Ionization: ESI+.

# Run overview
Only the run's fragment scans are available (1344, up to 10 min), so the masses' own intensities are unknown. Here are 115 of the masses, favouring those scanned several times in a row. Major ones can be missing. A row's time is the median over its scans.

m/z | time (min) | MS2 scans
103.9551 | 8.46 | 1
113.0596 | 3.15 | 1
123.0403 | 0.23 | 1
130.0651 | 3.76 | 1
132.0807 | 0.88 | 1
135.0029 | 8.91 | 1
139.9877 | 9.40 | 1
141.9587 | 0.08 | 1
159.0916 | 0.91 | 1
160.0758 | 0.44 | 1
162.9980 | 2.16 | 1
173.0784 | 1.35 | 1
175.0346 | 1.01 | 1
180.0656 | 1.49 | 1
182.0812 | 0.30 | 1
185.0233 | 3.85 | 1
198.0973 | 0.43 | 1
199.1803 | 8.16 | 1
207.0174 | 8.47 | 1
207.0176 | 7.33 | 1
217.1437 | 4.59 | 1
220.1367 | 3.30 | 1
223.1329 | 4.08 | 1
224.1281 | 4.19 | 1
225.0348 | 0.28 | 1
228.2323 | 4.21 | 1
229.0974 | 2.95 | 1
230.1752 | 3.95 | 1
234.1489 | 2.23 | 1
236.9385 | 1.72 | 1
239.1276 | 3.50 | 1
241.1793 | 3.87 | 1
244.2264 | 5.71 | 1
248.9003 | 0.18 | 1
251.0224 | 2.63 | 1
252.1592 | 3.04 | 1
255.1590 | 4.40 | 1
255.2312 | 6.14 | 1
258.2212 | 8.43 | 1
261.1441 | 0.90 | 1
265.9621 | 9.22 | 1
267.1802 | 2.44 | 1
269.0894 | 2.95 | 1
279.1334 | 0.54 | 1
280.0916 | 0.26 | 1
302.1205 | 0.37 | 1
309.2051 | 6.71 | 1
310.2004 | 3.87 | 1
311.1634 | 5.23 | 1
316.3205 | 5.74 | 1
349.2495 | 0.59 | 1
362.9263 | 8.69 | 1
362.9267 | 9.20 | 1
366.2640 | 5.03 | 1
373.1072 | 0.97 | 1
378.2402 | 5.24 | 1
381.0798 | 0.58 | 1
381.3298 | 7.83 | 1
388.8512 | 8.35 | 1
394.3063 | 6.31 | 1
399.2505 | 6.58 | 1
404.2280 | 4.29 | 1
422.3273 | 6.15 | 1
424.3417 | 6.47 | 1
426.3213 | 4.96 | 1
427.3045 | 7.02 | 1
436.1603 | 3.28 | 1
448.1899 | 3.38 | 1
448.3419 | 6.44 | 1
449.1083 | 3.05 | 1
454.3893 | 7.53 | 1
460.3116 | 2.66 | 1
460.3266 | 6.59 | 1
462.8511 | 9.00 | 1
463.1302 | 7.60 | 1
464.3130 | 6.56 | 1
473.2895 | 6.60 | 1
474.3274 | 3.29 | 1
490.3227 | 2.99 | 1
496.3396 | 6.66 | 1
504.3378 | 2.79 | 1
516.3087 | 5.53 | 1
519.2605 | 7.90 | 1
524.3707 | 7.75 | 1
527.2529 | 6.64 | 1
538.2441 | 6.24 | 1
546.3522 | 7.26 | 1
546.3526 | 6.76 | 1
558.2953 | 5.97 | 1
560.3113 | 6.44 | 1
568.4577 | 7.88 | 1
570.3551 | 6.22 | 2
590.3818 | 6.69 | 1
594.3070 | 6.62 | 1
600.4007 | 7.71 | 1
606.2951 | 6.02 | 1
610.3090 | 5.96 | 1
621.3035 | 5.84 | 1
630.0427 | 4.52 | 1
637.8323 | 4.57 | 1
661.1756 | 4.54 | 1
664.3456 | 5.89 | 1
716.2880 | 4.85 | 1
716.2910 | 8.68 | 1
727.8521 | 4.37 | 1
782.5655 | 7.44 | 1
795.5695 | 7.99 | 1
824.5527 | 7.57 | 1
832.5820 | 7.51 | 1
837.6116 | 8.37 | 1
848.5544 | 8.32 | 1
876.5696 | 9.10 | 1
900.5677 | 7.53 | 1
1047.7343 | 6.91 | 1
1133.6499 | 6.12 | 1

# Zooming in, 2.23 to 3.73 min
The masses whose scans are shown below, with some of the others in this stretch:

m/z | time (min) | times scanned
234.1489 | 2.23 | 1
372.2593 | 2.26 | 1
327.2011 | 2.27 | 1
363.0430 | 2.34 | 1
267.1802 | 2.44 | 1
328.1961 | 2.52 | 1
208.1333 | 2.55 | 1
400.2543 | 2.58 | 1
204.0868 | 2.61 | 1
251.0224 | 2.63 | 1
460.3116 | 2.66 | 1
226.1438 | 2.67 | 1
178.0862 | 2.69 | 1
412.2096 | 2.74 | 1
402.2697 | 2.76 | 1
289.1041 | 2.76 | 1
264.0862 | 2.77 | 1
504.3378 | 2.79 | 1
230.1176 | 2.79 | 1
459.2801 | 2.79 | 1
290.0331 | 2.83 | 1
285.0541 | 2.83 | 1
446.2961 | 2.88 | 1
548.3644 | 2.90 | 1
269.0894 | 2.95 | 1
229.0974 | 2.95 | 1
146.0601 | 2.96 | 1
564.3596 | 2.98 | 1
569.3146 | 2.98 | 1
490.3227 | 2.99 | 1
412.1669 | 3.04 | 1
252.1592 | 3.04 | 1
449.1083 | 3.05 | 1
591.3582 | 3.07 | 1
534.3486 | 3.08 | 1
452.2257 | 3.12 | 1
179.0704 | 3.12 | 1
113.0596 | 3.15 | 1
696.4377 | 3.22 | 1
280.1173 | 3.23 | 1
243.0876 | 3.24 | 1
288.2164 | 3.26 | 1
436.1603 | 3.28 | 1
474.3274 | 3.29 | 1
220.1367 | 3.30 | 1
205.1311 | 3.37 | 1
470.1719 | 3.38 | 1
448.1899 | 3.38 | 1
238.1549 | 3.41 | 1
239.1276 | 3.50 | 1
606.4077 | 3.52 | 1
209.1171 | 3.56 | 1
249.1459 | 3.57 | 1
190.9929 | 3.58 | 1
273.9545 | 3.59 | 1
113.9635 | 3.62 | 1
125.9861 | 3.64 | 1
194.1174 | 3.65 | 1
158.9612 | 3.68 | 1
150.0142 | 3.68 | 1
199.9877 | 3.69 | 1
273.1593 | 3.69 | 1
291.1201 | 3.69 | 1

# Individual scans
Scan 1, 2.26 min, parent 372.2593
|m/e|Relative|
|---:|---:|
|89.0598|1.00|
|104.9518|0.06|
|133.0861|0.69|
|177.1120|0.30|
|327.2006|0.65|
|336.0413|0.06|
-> C16H38NO8+; most likely C16H34O8 as [M+NH4]+. No structure assigned. (p = 0.94).
Chance of each structure for C16H34O8 [M+NH4]+: CCOCCOCCOCCOCCOCCOCCOCCO 0.20; other 0.80
Annotated peaks: 89.0598 C4H9O2+; 133.0861 C6H13O3+; 177.1120 C8H17O4+; 327.2006 C14H31O8+

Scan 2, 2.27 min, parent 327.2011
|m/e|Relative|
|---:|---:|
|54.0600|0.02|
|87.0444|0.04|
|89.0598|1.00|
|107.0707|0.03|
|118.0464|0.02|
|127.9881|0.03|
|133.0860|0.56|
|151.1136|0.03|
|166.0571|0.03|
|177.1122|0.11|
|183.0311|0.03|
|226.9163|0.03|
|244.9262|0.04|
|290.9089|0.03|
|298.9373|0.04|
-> heptaethylene glycol, OCCOCCOCCOCCOCCOCCOCCO; C14H30O8, [M+H]+. No standard was run. (p = 0.96). Likely class: Organooxygen compounds.
Chance of each structure for C14H30O8 [M+H]+: heptaethylene glycol, OCCOCCOCCOCCOCCOCCOCCO 0.96; other 0.04
Annotated peaks: 89.0598 C4H9O2+ (piece *CCOCCO); 133.0860 C6H13O3+ (piece *CCOCCOCCO); 177.1122 C8H17O4+ (piece *CCOCCOCCOCCO)

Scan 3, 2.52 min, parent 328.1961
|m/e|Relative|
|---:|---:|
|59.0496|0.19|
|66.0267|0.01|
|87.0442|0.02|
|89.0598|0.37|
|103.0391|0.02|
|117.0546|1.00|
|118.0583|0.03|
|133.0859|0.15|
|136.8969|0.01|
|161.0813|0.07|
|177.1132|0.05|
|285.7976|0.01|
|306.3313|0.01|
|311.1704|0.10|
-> C13H30NO8+; most likely C13H26O8 as [M+NH4]+. No structure assigned. (p = 0.98).
Chance of each structure for C13H26O8 [M+NH4]+: COC(=O)COCCOCCOCCOCCOCCO 0.23; other 0.77
Annotated peaks: 59.0496 C3H7O+; 89.0598 C4H9O2+; 117.0546 C5H9O3+; 133.0859 C6H13O3+; 161.0813 C7H13O4+; 177.1132 C8H17O4+; 311.1704 C13H27O8+

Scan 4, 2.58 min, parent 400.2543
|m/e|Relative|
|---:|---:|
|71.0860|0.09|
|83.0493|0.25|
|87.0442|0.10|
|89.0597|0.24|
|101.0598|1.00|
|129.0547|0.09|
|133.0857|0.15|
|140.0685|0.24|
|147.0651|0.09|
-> C17H38NO9+; most likely C17H34O9 as [M+NH4]+. No structure assigned. (p = 0.92).
Annotated peaks: 71.0860 C5H11+; 83.0493 C5H7O+; 87.0442 C4H7O2+; 89.0597 C4H9O2+; 101.0598 C5H9O2+; 129.0547 C6H9O3+; 133.0857 C6H13O3+; 147.0651 C6H11O4+

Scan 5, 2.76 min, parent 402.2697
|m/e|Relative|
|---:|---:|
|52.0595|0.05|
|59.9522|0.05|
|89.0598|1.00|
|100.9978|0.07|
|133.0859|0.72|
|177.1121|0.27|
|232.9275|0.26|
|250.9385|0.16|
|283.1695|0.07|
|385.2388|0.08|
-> C17H40NO9+; most likely C17H36O9 as [M+NH4]+. No structure assigned. (p = 0.95).
Chance of each structure for C17H36O9 [M+NH4]+: COCCOCCOCCOCCOCCOCCOCCOCCO 0.23; OCCOCCOCCOCCCOCCOCCOCCOCCO (in silico) 0.06; OCCOCCOCCCOCCOCCOCCOCCOCCO (in silico) 0.03; other 0.68
Annotated peaks: 89.0598 C4H9O2+; 133.0859 C6H13O3+; 177.1121 C8H17O4+

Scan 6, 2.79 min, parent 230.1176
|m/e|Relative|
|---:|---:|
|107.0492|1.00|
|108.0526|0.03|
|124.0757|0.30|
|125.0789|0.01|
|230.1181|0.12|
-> The ion is C14H16NO2+. (p = 0.98).
Annotated peaks: 107.0492 C7H7O+; 124.0757 C7H10NO+; 230.1181 C14H16NO2+ precursor

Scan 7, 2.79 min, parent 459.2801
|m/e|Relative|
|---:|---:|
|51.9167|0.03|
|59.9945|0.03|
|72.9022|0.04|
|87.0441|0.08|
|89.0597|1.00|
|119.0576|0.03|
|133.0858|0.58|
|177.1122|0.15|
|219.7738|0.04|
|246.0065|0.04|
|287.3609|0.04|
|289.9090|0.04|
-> decaethylene glycol, OCCOCCOCCOCCOCCOCCOCCOCCOCCOCCO; C20H42O11, [M+H]+. No standard was run. (p = 0.90). Likely class: Organooxygen compounds.
Chance of each structure for C20H42O11 [M+H]+: decaethylene glycol, OCCOCCOCCOCCOCCOCCOCCOCCOCCOCCO 0.90; other 0.10
Annotated peaks: 87.0441 C4H7O2+; 89.0597 C4H9O2+ (piece *CCOCCO); 133.0858 C6H13O3+ (piece *CCOCCOCCO); 177.1122 C8H17O4+ (piece *CCOCCOCCOCCO)

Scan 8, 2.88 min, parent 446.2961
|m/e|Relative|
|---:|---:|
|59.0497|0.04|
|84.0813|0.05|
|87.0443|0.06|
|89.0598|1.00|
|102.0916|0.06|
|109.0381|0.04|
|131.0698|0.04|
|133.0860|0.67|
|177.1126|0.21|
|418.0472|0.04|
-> C19H44NO10+; most likely C19H40O10 as [M+NH4]+. No structure assigned. (p = 0.97).
Chance of each structure for C19H40O10 [M+NH4]+: CC(O)COCCOCCOCCOCCOCCOCCOCCOCCO 0.27; CC(CO)OCCOCCOCCOCCOCCOCCOCCOCCO (in silico) 0.09; nonaethylene glycol monomethyl ether, COCCOCCOCCOCCOCCOCCOCCOCCOCCO 0.07; OCCCOCCOCCOCCOCCOCCOCCOCCOCCO (in silico) 0.04; other 0.53
Annotated peaks: 87.0443 C4H7O2+; 89.0598 C4H9O2+; 131.0698 C6H11O3+; 133.0860 C6H13O3+; 177.1126 C8H17O4+

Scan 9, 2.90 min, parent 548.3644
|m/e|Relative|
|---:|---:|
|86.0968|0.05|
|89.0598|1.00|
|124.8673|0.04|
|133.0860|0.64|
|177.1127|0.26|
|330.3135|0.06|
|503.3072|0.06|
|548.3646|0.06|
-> C24H54NO12+; most likely C24H50O12 as [M+NH4]+. No structure assigned. (p = 0.93). Likely class: Organooxygen compounds.
Chance of each structure for C24H50O12 [M+NH4]+: CCOCCOCCOCCOCCOCCOCCOCCOCCOCCOCCOCCO (in silico) 0.13; other 0.87
Annotated peaks: 89.0598 C4H9O2+; 133.0860 C6H13O3+; 177.1127 C8H17O4+; 503.3072 C22H47O12+; 548.3646 C24H54NO12+ precursor

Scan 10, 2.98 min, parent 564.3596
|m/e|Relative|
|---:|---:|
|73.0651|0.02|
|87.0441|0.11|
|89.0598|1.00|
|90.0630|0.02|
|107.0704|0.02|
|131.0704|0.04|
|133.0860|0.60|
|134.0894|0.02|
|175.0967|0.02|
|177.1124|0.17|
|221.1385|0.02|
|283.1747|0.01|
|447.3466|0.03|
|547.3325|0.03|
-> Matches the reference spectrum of dodecaethylene glycol. Formula C24H50O13, ion [M+NH4]+, structure OCCOCCOCCOCCOCCOCCOCCOCCOCCOCCOCCOCCO. Isomers are not excluded.
Annotated peaks: 73.0651 C4H9O+; 87.0441 C4H7O2+; 89.0598 C4H9O2+ (piece *CCOCCO); 131.0704 C6H11O3+; 133.0860 C6H13O3+ (piece *CCOCCOCCO); 175.0967 C8H15O4+; 177.1124 C8H17O4+ (piece *CCOCCOCCOCCO); 221.1385 C10H21O5+ (piece *CCOCCOCCOCCOCCO); 547.3325 C24H51O13+

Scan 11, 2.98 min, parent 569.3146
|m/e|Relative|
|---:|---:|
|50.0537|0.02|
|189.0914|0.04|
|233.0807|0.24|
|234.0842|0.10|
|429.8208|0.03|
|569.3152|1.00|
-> Comes out with scan 10, and together they fit one molecule, C24H50O13, as [M+NH4]+ there and [M+Na]+ here. dodecaethylene glycol, OCCOCCOCCOCCOCCOCCOCCOCCOCCOCCOCCOCCO; C24H50O13, [M+Na]+. No standard was run. (p = 0.90). Likely class: Organooxygen compounds. Another ion of the same compound would help confirm this.
Annotated peaks: 189.0914 C12H13O2+; 233.0807 C13H13O4+; 569.3152 C24H50NaO13+ precursor

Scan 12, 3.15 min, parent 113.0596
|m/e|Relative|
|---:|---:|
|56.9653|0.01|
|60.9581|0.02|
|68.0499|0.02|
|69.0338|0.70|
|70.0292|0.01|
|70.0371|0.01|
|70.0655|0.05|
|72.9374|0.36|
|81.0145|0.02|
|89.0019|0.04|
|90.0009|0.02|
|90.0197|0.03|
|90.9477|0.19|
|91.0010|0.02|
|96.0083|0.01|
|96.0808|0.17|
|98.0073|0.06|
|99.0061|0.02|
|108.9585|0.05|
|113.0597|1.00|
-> The ion is C6H9O2+.

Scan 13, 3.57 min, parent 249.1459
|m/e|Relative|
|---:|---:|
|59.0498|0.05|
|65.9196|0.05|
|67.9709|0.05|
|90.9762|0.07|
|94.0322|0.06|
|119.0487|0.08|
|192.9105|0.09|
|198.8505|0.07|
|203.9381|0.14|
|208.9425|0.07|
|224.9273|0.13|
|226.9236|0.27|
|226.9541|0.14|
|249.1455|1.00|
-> Reads as inorganic or metal-containing ion. A better scan would help confirm this. (p = 0.78)

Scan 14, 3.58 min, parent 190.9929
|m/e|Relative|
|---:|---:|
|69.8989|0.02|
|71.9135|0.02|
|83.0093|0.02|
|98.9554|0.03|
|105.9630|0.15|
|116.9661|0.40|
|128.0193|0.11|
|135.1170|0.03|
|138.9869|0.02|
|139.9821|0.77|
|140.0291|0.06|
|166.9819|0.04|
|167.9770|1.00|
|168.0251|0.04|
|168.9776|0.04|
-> Reads as inorganic or metal-containing ion. (p = 0.80)

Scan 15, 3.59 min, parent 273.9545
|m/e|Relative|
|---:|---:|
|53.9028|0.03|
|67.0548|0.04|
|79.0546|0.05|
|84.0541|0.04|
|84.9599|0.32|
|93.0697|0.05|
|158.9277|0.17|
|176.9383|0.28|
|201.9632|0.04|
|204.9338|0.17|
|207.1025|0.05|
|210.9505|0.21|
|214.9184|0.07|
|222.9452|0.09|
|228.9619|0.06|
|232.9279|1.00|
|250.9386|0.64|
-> Reads as inorganic or metal-containing ion. (p = 0.80)

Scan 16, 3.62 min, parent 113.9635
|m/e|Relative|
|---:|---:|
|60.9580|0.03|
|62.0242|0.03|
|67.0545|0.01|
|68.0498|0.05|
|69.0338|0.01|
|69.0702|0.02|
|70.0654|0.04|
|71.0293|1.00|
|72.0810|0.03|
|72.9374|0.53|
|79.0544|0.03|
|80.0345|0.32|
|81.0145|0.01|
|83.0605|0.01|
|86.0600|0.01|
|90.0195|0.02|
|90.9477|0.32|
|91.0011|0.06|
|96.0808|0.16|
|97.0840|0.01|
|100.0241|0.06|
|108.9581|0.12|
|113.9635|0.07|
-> Reads as iron adduct ion (FeC2H4NO+). A better scan would help confirm this. (p = 0.95)

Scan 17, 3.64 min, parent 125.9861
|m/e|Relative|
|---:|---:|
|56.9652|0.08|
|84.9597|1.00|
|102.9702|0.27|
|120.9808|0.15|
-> Reads as calcium adduct ion (CaC3H4NO2+). (p = 0.65)

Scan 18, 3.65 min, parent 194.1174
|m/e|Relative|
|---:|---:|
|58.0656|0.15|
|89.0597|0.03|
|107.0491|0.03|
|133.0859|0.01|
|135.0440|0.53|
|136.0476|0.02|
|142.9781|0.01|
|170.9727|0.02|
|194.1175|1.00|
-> [M]+ of C11H16NO2; best candidate, uncertain: (4-carboxyphenyl)methyl-trimethylazanium, C[N+](C)(C)Cc1ccc(C(=O)O)cc1. (p = 0.58).
Chance of each structure for C11H16NO2 [M]+: (4-carboxyphenyl)methyl-trimethylazanium, C[N+](C)(C)Cc1ccc(C(=O)O)cc1 0.58; (3-carboxyphenyl)methyl-trimethylazanium, C[N+](C)(C)Cc1cccc(C(=O)O)c1 0.06; other 0.36
Annotated peaks: 58.0656 C3H8N+; 107.0491 C7H7O+; 135.0440 C8H7O2+; 194.1175 C11H16NO2+ precursor

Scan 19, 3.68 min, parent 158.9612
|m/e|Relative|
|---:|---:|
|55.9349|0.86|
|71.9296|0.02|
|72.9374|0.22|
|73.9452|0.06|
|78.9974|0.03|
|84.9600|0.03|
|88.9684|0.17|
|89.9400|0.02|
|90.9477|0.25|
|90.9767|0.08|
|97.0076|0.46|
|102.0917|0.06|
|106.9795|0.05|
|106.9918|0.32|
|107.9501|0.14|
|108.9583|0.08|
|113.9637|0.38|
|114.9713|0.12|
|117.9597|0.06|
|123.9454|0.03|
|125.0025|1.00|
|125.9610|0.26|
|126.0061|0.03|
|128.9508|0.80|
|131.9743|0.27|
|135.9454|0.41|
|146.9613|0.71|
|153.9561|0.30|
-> Reads as inorganic or metal-containing ion. (p = 0.80)

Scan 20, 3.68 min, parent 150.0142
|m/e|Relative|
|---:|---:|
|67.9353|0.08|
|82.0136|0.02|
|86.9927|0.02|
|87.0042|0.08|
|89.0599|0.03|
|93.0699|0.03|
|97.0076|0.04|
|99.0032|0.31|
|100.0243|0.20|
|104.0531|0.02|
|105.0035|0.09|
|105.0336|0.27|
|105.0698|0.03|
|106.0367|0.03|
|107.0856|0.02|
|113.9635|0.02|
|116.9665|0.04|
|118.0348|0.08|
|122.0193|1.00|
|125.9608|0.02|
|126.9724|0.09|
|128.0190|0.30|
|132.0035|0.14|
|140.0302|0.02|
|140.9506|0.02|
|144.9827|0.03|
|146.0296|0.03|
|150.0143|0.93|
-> Reads as magnesium adduct ion (MgC4H7O3Na+). (p = 0.51)

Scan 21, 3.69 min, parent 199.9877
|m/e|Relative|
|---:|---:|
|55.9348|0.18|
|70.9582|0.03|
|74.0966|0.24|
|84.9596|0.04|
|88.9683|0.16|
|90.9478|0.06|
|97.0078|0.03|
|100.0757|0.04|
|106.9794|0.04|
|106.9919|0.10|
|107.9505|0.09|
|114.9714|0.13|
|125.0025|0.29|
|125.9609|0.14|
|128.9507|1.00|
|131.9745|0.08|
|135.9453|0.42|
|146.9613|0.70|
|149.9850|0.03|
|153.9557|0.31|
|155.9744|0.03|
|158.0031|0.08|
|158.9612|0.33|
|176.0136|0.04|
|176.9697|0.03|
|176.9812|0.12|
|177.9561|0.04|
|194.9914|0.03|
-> Reads as inorganic or metal-containing ion. (p = 0.80)

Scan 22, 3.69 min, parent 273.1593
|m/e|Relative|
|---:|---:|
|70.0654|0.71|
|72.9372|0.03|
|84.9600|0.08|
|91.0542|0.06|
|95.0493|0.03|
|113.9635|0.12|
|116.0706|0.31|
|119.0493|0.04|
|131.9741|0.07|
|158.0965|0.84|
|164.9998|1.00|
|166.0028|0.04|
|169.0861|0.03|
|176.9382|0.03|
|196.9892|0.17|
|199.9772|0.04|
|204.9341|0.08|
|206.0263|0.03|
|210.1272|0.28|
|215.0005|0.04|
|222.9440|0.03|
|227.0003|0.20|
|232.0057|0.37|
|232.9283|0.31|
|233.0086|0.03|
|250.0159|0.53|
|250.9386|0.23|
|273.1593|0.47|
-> Best ion formula, uncertain: C16H21N2O2+. Much of the strong signal is not assigned to this ion.

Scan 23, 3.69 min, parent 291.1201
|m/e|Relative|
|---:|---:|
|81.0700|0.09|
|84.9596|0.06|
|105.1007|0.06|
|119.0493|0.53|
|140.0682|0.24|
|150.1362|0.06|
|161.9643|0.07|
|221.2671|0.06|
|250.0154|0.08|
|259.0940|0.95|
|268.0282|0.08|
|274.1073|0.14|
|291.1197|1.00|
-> Best ion formula, uncertain: C14H20NaO5+. (p = 0.62).
Annotated peaks: 81.0700 C6H9+; 119.0493 C8H7O+; 259.0940 C13H16NaO4+; 291.1197 C14H20NaO5+ precursor

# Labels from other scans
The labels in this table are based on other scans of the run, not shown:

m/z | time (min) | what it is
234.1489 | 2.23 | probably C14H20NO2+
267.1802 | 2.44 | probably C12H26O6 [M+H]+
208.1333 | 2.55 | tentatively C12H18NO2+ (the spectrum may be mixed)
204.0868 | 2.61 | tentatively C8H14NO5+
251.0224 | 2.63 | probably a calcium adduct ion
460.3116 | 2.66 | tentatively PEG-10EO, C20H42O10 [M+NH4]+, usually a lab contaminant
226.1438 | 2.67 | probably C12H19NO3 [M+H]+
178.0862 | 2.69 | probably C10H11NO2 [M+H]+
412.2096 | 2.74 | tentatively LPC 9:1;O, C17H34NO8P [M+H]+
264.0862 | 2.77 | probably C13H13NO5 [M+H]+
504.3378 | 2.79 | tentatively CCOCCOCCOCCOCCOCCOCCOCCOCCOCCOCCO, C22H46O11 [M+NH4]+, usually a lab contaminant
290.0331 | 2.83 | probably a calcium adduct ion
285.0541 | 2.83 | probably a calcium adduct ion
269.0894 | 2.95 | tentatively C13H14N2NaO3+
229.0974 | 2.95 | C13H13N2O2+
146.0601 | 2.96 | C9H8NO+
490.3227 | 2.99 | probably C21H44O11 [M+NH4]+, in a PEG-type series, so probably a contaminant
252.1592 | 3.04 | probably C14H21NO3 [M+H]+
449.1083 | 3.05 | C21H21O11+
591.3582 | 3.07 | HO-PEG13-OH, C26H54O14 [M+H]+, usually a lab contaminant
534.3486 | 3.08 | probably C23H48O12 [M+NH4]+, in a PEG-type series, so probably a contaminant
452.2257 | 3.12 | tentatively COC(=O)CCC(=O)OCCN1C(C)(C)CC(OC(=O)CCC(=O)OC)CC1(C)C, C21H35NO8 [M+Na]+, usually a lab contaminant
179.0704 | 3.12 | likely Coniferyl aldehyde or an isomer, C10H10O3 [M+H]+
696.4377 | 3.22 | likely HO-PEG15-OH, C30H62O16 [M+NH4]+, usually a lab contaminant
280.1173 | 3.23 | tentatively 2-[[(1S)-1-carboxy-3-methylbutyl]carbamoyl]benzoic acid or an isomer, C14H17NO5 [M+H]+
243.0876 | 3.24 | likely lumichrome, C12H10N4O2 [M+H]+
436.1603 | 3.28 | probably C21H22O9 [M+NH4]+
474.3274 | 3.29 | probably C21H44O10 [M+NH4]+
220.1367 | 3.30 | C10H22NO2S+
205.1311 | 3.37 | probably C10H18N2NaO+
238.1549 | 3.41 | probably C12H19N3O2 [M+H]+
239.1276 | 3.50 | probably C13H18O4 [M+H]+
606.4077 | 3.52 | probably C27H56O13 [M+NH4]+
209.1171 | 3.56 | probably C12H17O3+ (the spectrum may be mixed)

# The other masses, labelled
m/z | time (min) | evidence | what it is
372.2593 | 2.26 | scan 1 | probably C16H34O8 [M+NH4]+, in a PEG-type series, so probably a contaminant
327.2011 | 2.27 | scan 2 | heptaethylene glycol, C14H30O8 [M+H]+, usually a lab contaminant
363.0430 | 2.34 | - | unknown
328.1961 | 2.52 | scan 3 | probably C13H26O8 [M+NH4]+
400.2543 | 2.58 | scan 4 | probably C17H34O9 [M+NH4]+
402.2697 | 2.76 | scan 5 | probably C17H36O9 [M+NH4]+, in a PEG-type series, so probably a contaminant
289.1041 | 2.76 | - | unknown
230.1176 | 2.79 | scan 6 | C14H16NO2+
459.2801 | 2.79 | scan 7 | decaethylene glycol, C20H42O11 [M+H]+, usually a lab contaminant
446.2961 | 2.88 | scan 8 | probably C19H40O10 [M+NH4]+, in a PEG-type series, so probably a contaminant
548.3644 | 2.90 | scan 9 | probably C24H50O12 [M+NH4]+, in a PEG-type series, so probably a contaminant
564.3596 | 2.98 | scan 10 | putatively dodecaethylene glycol, C24H50O13 [M+NH4]+, usually a lab contaminant
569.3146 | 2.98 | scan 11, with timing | probably [M+Na]+ of the molecule that gives 564.3596 (putatively dodecaethylene glycol), usually a lab contaminant
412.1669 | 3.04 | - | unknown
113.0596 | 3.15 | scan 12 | probably C6H9O2+
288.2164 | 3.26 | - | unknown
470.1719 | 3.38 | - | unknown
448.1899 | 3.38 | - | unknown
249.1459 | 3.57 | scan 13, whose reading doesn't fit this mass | unknown
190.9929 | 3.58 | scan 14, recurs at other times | probably an inorganic or metal-containing ion (perhaps background, or a peak's tail)
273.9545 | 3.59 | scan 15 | probably an inorganic or metal-containing ion
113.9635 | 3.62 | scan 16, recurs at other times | probably an iron adduct ion (perhaps background, or a peak's tail)
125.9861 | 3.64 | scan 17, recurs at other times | probably a calcium adduct ion (perhaps background, or a peak's tail)
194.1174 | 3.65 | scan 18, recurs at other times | tentatively (4-carboxyphenyl)methyl-trimethylazanium, C11H16NO2 [M]+, usually a lab contaminant (perhaps background, or a peak's tail)
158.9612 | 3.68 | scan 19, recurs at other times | probably an inorganic or metal-containing ion (perhaps background, or a peak's tail)
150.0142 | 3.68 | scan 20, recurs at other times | probably a magnesium adduct ion (perhaps background, or a peak's tail)
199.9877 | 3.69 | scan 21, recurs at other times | probably an inorganic or metal-containing ion (perhaps background, or a peak's tail)
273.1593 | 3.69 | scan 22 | tentatively C16H21N2O2+ (the spectrum may be mixed)
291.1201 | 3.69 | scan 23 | tentatively C14H20NaO5+

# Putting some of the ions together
- At 2.98 min, 2 masses probably come from one molecule, putatively dodecaethylene glycol (C24H50O13), usually a lab contaminant: 564.3596 [M+NH4]+ and 569.3146 [M+Na]+.